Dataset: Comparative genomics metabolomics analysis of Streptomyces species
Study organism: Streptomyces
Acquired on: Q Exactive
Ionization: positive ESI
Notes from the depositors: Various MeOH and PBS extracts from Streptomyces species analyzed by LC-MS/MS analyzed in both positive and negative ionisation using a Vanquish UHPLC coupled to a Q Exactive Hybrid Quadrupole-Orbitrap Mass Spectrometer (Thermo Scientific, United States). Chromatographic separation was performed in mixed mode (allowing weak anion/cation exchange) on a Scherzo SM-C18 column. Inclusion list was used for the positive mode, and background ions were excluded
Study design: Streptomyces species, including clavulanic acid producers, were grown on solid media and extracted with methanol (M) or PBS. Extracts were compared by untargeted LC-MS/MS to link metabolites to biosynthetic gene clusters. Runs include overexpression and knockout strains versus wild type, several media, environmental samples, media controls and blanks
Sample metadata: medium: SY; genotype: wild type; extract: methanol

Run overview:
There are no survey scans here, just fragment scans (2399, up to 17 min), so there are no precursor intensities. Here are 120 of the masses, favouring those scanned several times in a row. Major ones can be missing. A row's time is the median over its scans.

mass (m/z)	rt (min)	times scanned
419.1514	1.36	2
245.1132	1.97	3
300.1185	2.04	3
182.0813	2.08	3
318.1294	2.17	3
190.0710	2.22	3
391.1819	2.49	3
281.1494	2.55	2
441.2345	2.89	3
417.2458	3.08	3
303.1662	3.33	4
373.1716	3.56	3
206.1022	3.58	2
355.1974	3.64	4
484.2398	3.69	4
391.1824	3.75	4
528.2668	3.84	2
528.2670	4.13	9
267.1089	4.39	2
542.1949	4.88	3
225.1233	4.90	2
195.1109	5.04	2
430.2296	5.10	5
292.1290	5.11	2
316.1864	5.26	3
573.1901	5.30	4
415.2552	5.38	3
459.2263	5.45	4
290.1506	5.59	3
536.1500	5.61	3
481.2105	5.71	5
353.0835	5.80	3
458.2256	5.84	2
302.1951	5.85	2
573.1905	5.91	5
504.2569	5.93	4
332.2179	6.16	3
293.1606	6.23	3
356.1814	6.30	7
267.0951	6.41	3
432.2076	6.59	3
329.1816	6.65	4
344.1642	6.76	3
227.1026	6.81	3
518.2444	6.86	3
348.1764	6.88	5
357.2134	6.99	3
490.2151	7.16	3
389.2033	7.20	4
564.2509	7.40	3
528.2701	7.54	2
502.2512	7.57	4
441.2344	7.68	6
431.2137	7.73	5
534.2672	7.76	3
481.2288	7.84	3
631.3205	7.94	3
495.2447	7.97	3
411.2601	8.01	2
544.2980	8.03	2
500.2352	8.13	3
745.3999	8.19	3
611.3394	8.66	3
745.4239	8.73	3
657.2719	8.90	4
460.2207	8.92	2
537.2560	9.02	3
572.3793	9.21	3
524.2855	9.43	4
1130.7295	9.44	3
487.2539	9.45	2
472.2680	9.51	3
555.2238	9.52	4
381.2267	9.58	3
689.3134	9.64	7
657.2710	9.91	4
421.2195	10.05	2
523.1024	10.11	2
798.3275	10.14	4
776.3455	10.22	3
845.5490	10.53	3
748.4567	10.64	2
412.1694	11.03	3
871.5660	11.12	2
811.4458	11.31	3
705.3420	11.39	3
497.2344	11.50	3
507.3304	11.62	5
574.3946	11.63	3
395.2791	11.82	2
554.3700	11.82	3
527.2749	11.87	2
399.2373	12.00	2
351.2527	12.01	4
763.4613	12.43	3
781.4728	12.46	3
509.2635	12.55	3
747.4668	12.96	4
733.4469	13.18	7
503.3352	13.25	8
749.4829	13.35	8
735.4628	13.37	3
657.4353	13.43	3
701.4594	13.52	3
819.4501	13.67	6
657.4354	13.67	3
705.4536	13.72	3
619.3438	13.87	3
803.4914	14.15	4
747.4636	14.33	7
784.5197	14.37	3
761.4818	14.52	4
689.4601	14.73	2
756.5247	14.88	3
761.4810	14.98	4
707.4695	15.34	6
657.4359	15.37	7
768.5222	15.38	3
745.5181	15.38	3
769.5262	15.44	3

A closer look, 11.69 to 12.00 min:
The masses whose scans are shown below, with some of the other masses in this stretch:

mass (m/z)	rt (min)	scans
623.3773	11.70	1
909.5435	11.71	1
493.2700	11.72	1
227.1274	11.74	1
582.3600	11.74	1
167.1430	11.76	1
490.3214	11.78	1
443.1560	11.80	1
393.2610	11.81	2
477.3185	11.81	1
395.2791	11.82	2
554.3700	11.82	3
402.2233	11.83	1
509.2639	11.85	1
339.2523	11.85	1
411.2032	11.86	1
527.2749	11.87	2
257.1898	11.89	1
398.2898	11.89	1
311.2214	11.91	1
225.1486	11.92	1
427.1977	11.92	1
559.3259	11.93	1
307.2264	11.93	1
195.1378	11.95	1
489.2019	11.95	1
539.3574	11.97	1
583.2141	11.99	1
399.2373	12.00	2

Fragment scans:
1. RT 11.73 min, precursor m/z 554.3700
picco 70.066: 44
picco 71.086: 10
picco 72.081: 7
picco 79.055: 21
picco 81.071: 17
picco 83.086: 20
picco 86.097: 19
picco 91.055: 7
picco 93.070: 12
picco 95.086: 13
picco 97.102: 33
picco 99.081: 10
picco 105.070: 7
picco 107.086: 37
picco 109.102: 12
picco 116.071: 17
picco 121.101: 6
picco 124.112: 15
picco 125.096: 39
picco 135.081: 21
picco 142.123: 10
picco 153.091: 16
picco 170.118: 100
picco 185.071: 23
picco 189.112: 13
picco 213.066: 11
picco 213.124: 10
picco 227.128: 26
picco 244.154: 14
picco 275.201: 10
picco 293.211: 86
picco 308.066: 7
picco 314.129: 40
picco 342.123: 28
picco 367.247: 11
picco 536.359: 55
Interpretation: Tentative formulas, best first: C30H52NO8+, score 0.56. If right, neutral C30H51NO8, [M+H]+. If C30H52NO8+: fragments: 536.359 C30H50NO7+, 293.211 C18H29O3+, 275.201 C18H27O2+, 244.154 C12H22NO4+, 227.128 C12H19O4+, 189.112 C9H17O4+, 170.118 C9H16NO2+, 153.091 C9H13O2+, 142.123 C8H16NO+, 135.081 C9H11O+, 125.096 C8H13O+, 124.112 C8H14N+, 121.101 C9H13+, 116.071 C5H10NO2+, 109.102 C8H13+, 107.086 C8H11+, 105.070 C8H9+, 99.081 C6H11O+, 97.102 C7H13+, 95.086 C7H11+, 93.070 C7H9+, 91.055 C7H7+, 86.097 C5H12N+, 83.086 C6H11+, 81.071 C6H9+, 79.055 C6H7+, 72.081 C4H10N+, 71.086 C5H11+, 70.066 C4H8N+. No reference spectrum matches.

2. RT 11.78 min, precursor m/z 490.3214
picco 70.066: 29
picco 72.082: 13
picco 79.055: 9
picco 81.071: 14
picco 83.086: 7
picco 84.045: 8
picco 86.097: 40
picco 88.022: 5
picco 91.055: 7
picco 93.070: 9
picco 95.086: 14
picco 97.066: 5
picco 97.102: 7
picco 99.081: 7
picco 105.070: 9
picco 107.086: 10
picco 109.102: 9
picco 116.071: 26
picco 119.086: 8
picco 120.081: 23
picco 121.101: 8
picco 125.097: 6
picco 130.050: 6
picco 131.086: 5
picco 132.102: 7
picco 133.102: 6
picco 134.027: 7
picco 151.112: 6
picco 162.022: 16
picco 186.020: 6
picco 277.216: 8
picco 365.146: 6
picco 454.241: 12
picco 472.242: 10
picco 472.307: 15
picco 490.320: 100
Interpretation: Low-mass fragments fit 151.112 C10H15O+, 133.102 C10H13+, 132.102 C6H14NO2+, 131.086 C10H11+, 130.050 C5H8NO3+, 125.097 C8H13O+, 121.101 C9H13+, 120.081 C8H10N+, 119.086 C9H11+, 116.071 C5H10NO2+, 109.102 C8H13+, 107.086 C8H11+, 105.070 C8H9+, 99.081 C6H11O+, 95.086 C7H11+, 93.070 C7H9+, 86.097 C5H12N+, 84.045 C4H6NO+. Possible markers: 120.081 (phenylalanine immonium), 86.097 (leucine or isoleucine immonium), 84.045 (glutamate or glutamine fragment). Formula: undetermined. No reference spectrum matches.

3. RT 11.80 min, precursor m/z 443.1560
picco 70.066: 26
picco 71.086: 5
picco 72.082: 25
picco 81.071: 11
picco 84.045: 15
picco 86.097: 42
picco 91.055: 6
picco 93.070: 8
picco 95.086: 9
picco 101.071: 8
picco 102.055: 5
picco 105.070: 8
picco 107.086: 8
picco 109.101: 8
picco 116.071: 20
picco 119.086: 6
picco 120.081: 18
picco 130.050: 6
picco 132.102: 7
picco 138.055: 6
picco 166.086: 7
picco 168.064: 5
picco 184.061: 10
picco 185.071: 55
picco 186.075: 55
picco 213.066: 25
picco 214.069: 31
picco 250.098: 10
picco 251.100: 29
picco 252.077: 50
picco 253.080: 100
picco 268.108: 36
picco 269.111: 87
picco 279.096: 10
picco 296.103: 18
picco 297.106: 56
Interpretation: Low-mass fragments fit 138.055 C7H8NO2+, 132.102 C6H14NO2+, 130.050 C5H8NO3+, 120.081 C8H10N+, 119.086 C9H11+, 116.071 C5H10NO2+, 109.101 C8H13+, 107.086 C8H11+, 105.070 C8H9+, 102.055 C4H8NO2+, 101.071 C4H9N2O+, 95.086 C7H11+, 93.070 C7H9+, 91.055 C7H7+, 86.097 C5H12N+, 84.045 C4H6NO+. Possible markers: 120.081 (phenylalanine immonium), 86.097 (leucine or isoleucine immonium). Formula: undetermined. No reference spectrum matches.

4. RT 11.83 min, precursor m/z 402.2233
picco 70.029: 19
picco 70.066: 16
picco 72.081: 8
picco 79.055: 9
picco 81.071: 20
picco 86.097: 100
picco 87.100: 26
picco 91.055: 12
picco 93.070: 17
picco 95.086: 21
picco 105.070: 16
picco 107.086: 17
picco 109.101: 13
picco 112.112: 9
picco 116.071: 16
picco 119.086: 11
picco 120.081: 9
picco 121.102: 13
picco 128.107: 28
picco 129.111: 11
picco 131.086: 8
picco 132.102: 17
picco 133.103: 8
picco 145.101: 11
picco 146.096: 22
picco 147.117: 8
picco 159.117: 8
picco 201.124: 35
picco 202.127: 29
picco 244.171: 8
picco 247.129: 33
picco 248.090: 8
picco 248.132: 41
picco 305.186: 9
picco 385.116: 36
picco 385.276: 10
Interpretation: Low-mass fragments fit 159.117 C12H15+, 147.117 C11H15+, 146.096 C10H12N+, 145.101 C11H13+, 132.102 C6H14NO2+, 131.086 C10H11+, 128.107 C7H14NO+, 121.102 C9H13+, 120.081 C8H10N+, 119.086 C9H11+, 116.071 C5H10NO2+, 112.112 C7H14N+, 109.101 C8H13+, 107.086 C8H11+, 105.070 C8H9+, 95.086 C7H11+, 93.070 C7H9+, 91.055 C7H7+, 86.097 C5H12N+, 79.055 C6H7+. Possible markers: 86.097 (leucine or isoleucine immonium). Formula: undetermined. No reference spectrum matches.

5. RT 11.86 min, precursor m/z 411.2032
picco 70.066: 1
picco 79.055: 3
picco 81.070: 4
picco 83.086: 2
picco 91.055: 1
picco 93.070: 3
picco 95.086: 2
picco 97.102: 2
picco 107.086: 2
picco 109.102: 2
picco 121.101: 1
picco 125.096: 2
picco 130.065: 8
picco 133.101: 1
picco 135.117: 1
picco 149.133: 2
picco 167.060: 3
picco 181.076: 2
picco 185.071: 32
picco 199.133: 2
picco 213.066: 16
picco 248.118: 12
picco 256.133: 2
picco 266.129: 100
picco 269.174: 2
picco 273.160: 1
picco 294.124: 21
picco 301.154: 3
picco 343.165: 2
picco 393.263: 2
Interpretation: [M+H]+ of C22H26N4O4; probably CC(C)C(NC(=O)C(NC(=O)c1cc2c(cn1)[nH]c1ccccc12)C(C)C)C(=O)O or a near isomer. Estimated probability 0.72.
Peak formulas, by exact mass:
  81.070 = C6H9+
  130.065 = C9H8N+
  185.071 = C11H9N2O+
  213.066 = C12H9N2O2+
  248.118 = C16H14N3+
  266.129 = C16H16N3O+
  294.124 = C17H16N3O2+

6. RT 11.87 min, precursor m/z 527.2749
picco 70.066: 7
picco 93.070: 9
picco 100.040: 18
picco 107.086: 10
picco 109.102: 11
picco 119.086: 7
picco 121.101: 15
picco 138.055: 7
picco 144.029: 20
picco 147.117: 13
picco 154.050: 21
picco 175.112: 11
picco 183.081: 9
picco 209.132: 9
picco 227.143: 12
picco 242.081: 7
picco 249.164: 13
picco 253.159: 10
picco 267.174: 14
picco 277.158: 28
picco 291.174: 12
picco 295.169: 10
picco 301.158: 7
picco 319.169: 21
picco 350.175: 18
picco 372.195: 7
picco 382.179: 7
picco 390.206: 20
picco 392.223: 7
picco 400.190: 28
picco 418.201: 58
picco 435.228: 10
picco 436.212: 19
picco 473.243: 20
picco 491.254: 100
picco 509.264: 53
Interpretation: Ion C29H39N2O7+, likely [M+H]+ of C29H38N2O7; structure open. Estimated probability 0.93.
Peak formulas, by exact mass:
  70.066 = C4H8N+
  93.070 = C7H9+
  100.040 = C4H6NO2+
  107.086 = C8H11+
  109.102 = C8H13+
  119.086 = C9H11+
  121.101 = C9H13+
  138.055 = C7H8NO2+
  144.029 = C5H6NO4+
  147.117 = C11H15+
  154.050 = C7H8NO3+
  175.112 = C12H15O+
  183.081 = C13H11O+
  209.132 = C16H17+
  227.143 = C16H19O+
  242.081 = C14H12NO3+
  249.164 = C19H21+
  253.159 = C18H21O+
  267.174 = C19H23O+
  277.158 = C20H21O+
  291.174 = C21H23O+
  295.169 = C20H23O2+
  301.158 = C22H21O+
  319.169 = C22H23O2+
  390.206 = C25H28NO3+
  392.223 = C25H30NO3+
  400.190 = C26H26NO3+
  418.201 = C26H28NO4+
  435.228 = C26H31N2O4+ (loss of C3H8O3)
  436.212 = C26H30NO5+ (loss of C3H9NO2)
  473.243 = C29H33N2O4+ (loss of 3 H2O)
  491.254 = C29H35N2O5+ (loss of 2 H2O)
  509.264 = C29H37N2O6+ (loss of H2O)
Possible structures for C29H38N2O7 [M+H]+ (probability):
  10-epi-hydroxymaltophilin, CCC1CC2CC3C4CC=CC(=O)NCCC(O)C5NC(=O)C(=C(O)C=CC4CC(=O)C3C2(O)C1C)C5=O: 0.18
  not listed: 0.82

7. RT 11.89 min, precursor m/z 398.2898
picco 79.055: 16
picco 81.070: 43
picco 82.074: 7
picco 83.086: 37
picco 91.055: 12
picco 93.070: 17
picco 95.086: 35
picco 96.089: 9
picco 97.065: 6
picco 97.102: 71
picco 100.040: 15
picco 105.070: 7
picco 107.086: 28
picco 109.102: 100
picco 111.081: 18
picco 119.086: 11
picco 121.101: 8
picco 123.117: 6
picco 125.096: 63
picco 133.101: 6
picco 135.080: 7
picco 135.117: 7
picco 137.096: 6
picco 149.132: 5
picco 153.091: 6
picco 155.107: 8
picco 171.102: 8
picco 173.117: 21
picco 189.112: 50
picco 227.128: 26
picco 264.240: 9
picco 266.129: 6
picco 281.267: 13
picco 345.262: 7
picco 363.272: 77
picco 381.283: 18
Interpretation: Ion C22H40NO5+, likely [M+H]+ of C22H39NO5; structure open. A better scan would help confirm this. Estimated probability 0.75.
Peak formulas, by exact mass:
  79.055 = C6H7+
  81.070 = C6H9+
  83.086 = C6H11+
  91.055 = C7H7+
  93.070 = C7H9+
  95.086 = C7H11+
  97.065 = C6H9O+
  97.102 = C7H13+
  100.040 = C4H6NO2+
  105.070 = C8H9+
  107.086 = C8H11+
  109.102 = C8H13+
  111.081 = C7H11O+
  119.086 = C9H11+
  121.101 = C9H13+
  123.117 = C9H15+
  125.096 = C8H13O+
  133.101 = C10H13+
  135.080 = C9H11O+
  135.117 = C10H15+
  137.096 = C9H13O+
  149.132 = C11H17+
  153.091 = C9H13O2+
  155.107 = C9H15O2+
  171.102 = C9H15O3+
  173.117 = C9H17O3+
  189.112 = C9H17O4+
  227.128 = C12H19O4+

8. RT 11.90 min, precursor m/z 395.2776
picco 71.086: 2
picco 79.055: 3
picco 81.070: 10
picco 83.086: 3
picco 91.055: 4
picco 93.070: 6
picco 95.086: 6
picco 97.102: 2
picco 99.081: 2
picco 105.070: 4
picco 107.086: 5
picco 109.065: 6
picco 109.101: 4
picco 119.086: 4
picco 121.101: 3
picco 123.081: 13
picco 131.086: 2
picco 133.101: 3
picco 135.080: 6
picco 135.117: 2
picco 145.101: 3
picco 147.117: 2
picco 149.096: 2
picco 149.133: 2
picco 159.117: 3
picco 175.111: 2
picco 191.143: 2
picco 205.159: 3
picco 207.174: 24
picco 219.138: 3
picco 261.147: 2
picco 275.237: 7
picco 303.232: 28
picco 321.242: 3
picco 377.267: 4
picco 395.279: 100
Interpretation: Ion C23H39O5+, likely [M+H]+ of C23H38O5; structure open. Estimated probability 0.77.
Peak formulas, by exact mass:
  71.086 = C5H11+
  79.055 = C6H7+
  81.070 = C6H9+
  83.086 = C6H11+
  91.055 = C7H7+
  93.070 = C7H9+
  95.086 = C7H11+
  97.102 = C7H13+
  99.081 = C6H11O+
  105.070 = C8H9+
  107.086 = C8H11+
  109.065 = C7H9O+
  109.101 = C8H13+
  119.086 = C9H11+
  121.101 = C9H13+
  123.081 = C8H11O+
  131.086 = C10H11+
  133.101 = C10H13+
  135.080 = C9H11O+
  135.117 = C10H15+
  145.101 = C11H13+
  147.117 = C11H15+
  149.096 = C10H13O+
  149.133 = C11H17+
  159.117 = C12H15+
  191.143 = C13H19O+
  205.159 = C14H21O+
  207.174 = C14H23O+
  219.138 = C14H19O2+
  275.237 = C19H31O+
  303.232 = C20H31O2+ (loss of C3H8O3)
  321.242 = C20H33O3+ (loss of C3H6O2)
  395.279 = C23H39O5+ precursor

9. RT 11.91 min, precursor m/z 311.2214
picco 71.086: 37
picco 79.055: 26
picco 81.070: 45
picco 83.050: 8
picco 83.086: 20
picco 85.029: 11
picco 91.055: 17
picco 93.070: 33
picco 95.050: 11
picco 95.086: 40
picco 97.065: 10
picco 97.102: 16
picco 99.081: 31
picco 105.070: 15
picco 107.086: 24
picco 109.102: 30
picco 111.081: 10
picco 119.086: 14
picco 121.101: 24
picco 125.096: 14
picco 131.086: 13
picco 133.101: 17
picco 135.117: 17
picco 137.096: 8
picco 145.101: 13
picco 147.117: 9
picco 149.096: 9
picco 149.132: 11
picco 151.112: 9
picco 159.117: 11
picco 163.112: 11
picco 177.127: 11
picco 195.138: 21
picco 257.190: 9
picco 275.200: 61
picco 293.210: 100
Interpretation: Ion formula C18H31O4+; adduct and structure open. Estimated probability 1.00.
Peak formulas, by exact mass:
  71.086 = C5H11+
  79.055 = C6H7+
  81.070 = C6H9+
  83.050 = C5H7O+
  83.086 = C6H11+
  85.029 = C4H5O2+
  91.055 = C7H7+
  93.070 = C7H9+
  95.050 = C6H7O+
  95.086 = C7H11+
  97.065 = C6H9O+
  97.102 = C7H13+
  99.081 = C6H11O+
  105.070 = C8H9+
  107.086 = C8H11+
  109.102 = C8H13+
  111.081 = C7H11O+
  119.086 = C9H11+
  121.101 = C9H13+
  125.096 = C8H13O+
  131.086 = C10H11+
  133.101 = C10H13+
  135.117 = C10H15+
  137.096 = C9H13O+
  145.101 = C11H13+
  147.117 = C11H15+
  149.096 = C10H13O+
  149.132 = C11H17+
  151.112 = C10H15O+
  159.117 = C12H15+
  163.112 = C11H15O+
  177.127 = C12H17O+
  195.138 = C12H19O2+
  257.190 = C18H25O+ (loss of 3 H2O)
  275.200 = C18H27O2+ (loss of 2 H2O)

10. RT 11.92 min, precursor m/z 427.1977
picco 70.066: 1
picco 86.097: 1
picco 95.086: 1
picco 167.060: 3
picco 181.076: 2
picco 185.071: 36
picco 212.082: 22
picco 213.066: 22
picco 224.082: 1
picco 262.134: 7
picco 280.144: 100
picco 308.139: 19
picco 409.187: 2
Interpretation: Ion C22H27N4O5+, likely [M+H]+ of C22H26N4O5; structure open. Estimated probability 0.93.
Peak formulas, by exact mass:
  185.071 = C11H9N2O+
  212.082 = C12H10N3O+
  213.066 = C12H9N2O2+
  262.134 = C17H16N3+
  280.144 = C17H18N3O+
  308.139 = C18H18N3O2+

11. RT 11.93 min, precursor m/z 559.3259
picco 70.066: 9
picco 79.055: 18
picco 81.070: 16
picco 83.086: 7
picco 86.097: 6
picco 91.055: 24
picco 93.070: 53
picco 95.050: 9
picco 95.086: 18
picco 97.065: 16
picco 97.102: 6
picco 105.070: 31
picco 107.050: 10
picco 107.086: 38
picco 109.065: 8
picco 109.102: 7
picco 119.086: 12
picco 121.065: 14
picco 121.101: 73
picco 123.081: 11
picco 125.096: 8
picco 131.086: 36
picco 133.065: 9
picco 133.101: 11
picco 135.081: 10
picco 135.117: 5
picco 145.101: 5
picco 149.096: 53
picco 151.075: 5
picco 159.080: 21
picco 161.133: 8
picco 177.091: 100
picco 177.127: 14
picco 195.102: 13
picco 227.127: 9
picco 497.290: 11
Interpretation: Best ion formula, uncertain: C32H47O8+. Another ion of the same compound would help confirm this. Estimated probability 0.68.
Peak formulas, by exact mass:
  79.055 = C6H7+
  81.070 = C6H9+
  83.086 = C6H11+
  91.055 = C7H7+
  93.070 = C7H9+
  95.050 = C6H7O+
  95.086 = C7H11+
  97.065 = C6H9O+
  97.102 = C7H13+
  105.070 = C8H9+
  107.050 = C7H7O+
  107.086 = C8H11+
  109.065 = C7H9O+
  109.102 = C8H13+
  119.086 = C9H11+
  121.065 = C8H9O+
  121.101 = C9H13+
  123.081 = C8H11O+
  125.096 = C8H13O+
  131.086 = C10H11+
  133.065 = C9H9O+
  133.101 = C10H13+
  135.081 = C9H11O+
  135.117 = C10H15+
  145.101 = C11H13+
  149.096 = C10H13O+
  151.075 = C9H11O2+
  159.080 = C11H11O+
  161.133 = C12H17+
  177.091 = C11H13O2+
  195.102 = C11H15O3+
  227.127 = C12H19O4+
  497.290 = C30H41O6+ (loss of C2H6O2)

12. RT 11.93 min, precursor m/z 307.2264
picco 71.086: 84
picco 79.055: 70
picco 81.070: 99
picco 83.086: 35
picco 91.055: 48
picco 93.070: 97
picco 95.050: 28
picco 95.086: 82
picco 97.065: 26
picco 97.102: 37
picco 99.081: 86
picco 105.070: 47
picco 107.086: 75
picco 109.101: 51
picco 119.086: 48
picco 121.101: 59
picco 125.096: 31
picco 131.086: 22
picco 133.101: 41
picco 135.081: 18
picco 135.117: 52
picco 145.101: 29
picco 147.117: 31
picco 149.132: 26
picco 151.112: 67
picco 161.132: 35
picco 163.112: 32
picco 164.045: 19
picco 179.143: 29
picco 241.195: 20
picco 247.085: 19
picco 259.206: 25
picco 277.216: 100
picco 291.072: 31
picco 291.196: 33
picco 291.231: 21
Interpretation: Tentatively the lipid MG 16:3 (C19H32O4, [M+H-H2O]+). Estimated probability 0.55.
Peak formulas, by exact mass:
  71.086 = C5H11+
  79.055 = C6H7+
  81.070 = C6H9+
  83.086 = C6H11+
  91.055 = C7H7+
  93.070 = C7H9+
  95.050 = C6H7O+
  95.086 = C7H11+
  97.065 = C6H9O+
  97.102 = C7H13+
  99.081 = C6H11O+
  105.070 = C8H9+
  107.086 = C8H11+
  109.101 = C8H13+
  119.086 = C9H11+
  121.101 = C9H13+
  125.096 = C8H13O+
  131.086 = C10H11+
  133.101 = C10H13+
  135.081 = C9H11O+
  135.117 = C10H15+
  145.101 = C11H13+
  147.117 = C11H15+
  149.132 = C11H17+
  151.112 = C10H15O+
  161.132 = C12H17+
  163.112 = C11H15O+
  179.143 = C12H19O+
  241.195 = C18H25+
  259.206 = C18H27O+ (loss of CH4O2)
  277.216 = C18H29O2+ (loss of CH2O)
  291.196 = C18H27O3+ (loss of CH4)

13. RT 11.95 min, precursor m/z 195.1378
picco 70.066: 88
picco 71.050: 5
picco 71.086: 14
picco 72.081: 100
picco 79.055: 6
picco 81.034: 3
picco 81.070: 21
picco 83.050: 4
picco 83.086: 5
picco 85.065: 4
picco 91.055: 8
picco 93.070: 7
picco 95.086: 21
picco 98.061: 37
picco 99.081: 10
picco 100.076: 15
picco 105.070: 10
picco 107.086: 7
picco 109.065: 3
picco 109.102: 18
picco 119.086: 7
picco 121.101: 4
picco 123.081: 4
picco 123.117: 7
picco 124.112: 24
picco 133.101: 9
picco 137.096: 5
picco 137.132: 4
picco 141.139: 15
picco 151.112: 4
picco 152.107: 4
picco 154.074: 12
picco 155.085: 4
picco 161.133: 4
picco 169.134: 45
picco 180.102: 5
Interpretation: Low-mass fragments fit 141.139 C8H17N2+, 133.101 C10H13+, 124.112 C8H14N+, 123.117 C9H15+, 119.086 C9H11+, 109.102 C8H13+, 107.086 C8H11+, 105.070 C8H9+, 99.081 C6H11O+, 95.086 C7H11+, 93.070 C7H9+, 91.055 C7H7+, 83.086 C6H11+, 81.070 C6H9+, 79.055 C6H7+. Formula: undetermined. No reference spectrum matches.

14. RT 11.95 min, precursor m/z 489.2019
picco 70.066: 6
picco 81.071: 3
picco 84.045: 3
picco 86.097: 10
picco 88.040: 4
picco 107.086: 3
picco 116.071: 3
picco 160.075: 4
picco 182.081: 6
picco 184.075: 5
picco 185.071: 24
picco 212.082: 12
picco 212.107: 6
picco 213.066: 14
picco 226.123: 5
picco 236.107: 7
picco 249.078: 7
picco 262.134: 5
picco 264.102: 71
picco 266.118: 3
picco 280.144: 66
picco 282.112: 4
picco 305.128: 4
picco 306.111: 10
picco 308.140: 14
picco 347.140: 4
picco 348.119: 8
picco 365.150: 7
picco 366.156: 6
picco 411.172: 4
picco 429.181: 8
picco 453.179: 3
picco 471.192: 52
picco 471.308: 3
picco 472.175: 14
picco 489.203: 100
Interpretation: Ion formula C28H29N2O6+; adduct and structure open. Estimated probability 1.00.
Peak formulas, by exact mass:
  70.066 = C4H8N+
  81.071 = C6H9+
  84.045 = C4H6NO+
  86.097 = C5H12N+
  88.040 = C3H6NO2+
  107.086 = C8H11+
  116.071 = C5H10NO2+
  160.075 = C10H10NO+
  182.081 = C9H12NO3+
  184.075 = C12H10NO+
  185.071 = C11H9N2O+
  212.107 = C14H14NO+
  213.066 = C12H9N2O2+
  226.123 = C15H16NO+
  236.107 = C16H14NO+
  264.102 = C17H14NO2+
  266.118 = C17H16NO2+
  305.128 = C19H17N2O2+
  347.140 = C21H19N2O3+
  365.150 = C21H21N2O4+
  411.172 = C26H23N2O3+ (loss of C2H6O3)
  429.181 = C26H25N2O4+ (loss of C2H4O2)
  471.192 = C28H27N2O5+ (loss of H2O)
  472.175 = C28H26NO6+ (loss of NH3)
  489.203 = C28H29N2O6+ precursor

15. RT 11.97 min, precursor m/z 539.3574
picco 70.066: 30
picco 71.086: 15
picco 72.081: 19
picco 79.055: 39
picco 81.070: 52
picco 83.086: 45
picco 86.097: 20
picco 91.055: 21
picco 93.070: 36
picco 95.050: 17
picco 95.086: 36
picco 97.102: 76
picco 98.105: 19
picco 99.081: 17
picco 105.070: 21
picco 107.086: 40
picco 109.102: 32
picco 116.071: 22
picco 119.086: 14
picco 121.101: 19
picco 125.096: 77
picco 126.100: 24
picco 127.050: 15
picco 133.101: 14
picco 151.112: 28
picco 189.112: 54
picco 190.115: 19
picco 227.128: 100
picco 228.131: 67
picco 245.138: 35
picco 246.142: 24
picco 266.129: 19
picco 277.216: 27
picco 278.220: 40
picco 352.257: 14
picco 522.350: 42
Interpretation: Low-mass fragments fit 151.112 C10H15O+, 133.101 C10H13+, 127.050 C5H7N2O2+, 125.096 C8H13O+, 121.101 C9H13+, 119.086 C9H11+, 116.071 C5H10NO2+, 109.102 C8H13+, 107.086 C8H11+, 105.070 C8H9+, 99.081 C6H11O+, 97.102 C7H13+, 95.086 C7H11+, 95.050 C6H7O+, 93.070 C7H9+, 91.055 C7H7+, 83.086 C6H11+, 81.070 C6H9+. Possible markers: 91.055 (benzyl or tropylium). Formula: undetermined. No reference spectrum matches.

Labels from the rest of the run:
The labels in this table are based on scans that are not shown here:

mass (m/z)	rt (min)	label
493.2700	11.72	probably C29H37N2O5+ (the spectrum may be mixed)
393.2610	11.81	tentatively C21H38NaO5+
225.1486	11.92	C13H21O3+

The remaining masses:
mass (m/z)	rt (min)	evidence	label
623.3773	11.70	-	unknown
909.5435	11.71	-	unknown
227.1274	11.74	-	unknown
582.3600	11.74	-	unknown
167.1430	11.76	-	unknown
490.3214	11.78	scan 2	unknown
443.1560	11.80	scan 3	unknown
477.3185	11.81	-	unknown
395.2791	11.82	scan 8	probably C23H38O5 [M+H]+
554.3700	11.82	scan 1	unknown
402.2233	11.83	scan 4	unknown
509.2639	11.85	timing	probably [M+H-H2O]+ of the molecule that gives 527.2749 (C29H38N2O7)
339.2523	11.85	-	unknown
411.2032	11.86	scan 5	likely CC(C)C(NC(=O)C(NC(=O)c1cc2c(cn1)[nH]c1ccccc12)C(C)C)C(=O)O or an isomer, C22H26N4O4 [M+H]+
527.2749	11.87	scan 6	probably C29H38N2O7 [M+H]+
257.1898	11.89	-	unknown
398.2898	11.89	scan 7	probably C22H39NO5 [M+H]+
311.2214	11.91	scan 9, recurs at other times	C18H31O4+ (perhaps background, or a peak's tail)
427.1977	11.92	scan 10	probably C22H26N4O5 [M+H]+
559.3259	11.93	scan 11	tentatively C32H47O8+
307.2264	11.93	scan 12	tentatively MG 16:3, C19H32O4 [M+H-H2O]+
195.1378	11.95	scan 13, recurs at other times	unknown (perhaps background, or a peak's tail)
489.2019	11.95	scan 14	C28H29N2O6+
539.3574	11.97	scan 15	unknown
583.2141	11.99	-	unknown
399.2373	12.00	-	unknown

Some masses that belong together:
- At 11.87 min, 2 masses probably come from one molecule, C29H38N2O7: 527.2749 [M+H]+ and 509.2639 [M+H-H2O]+.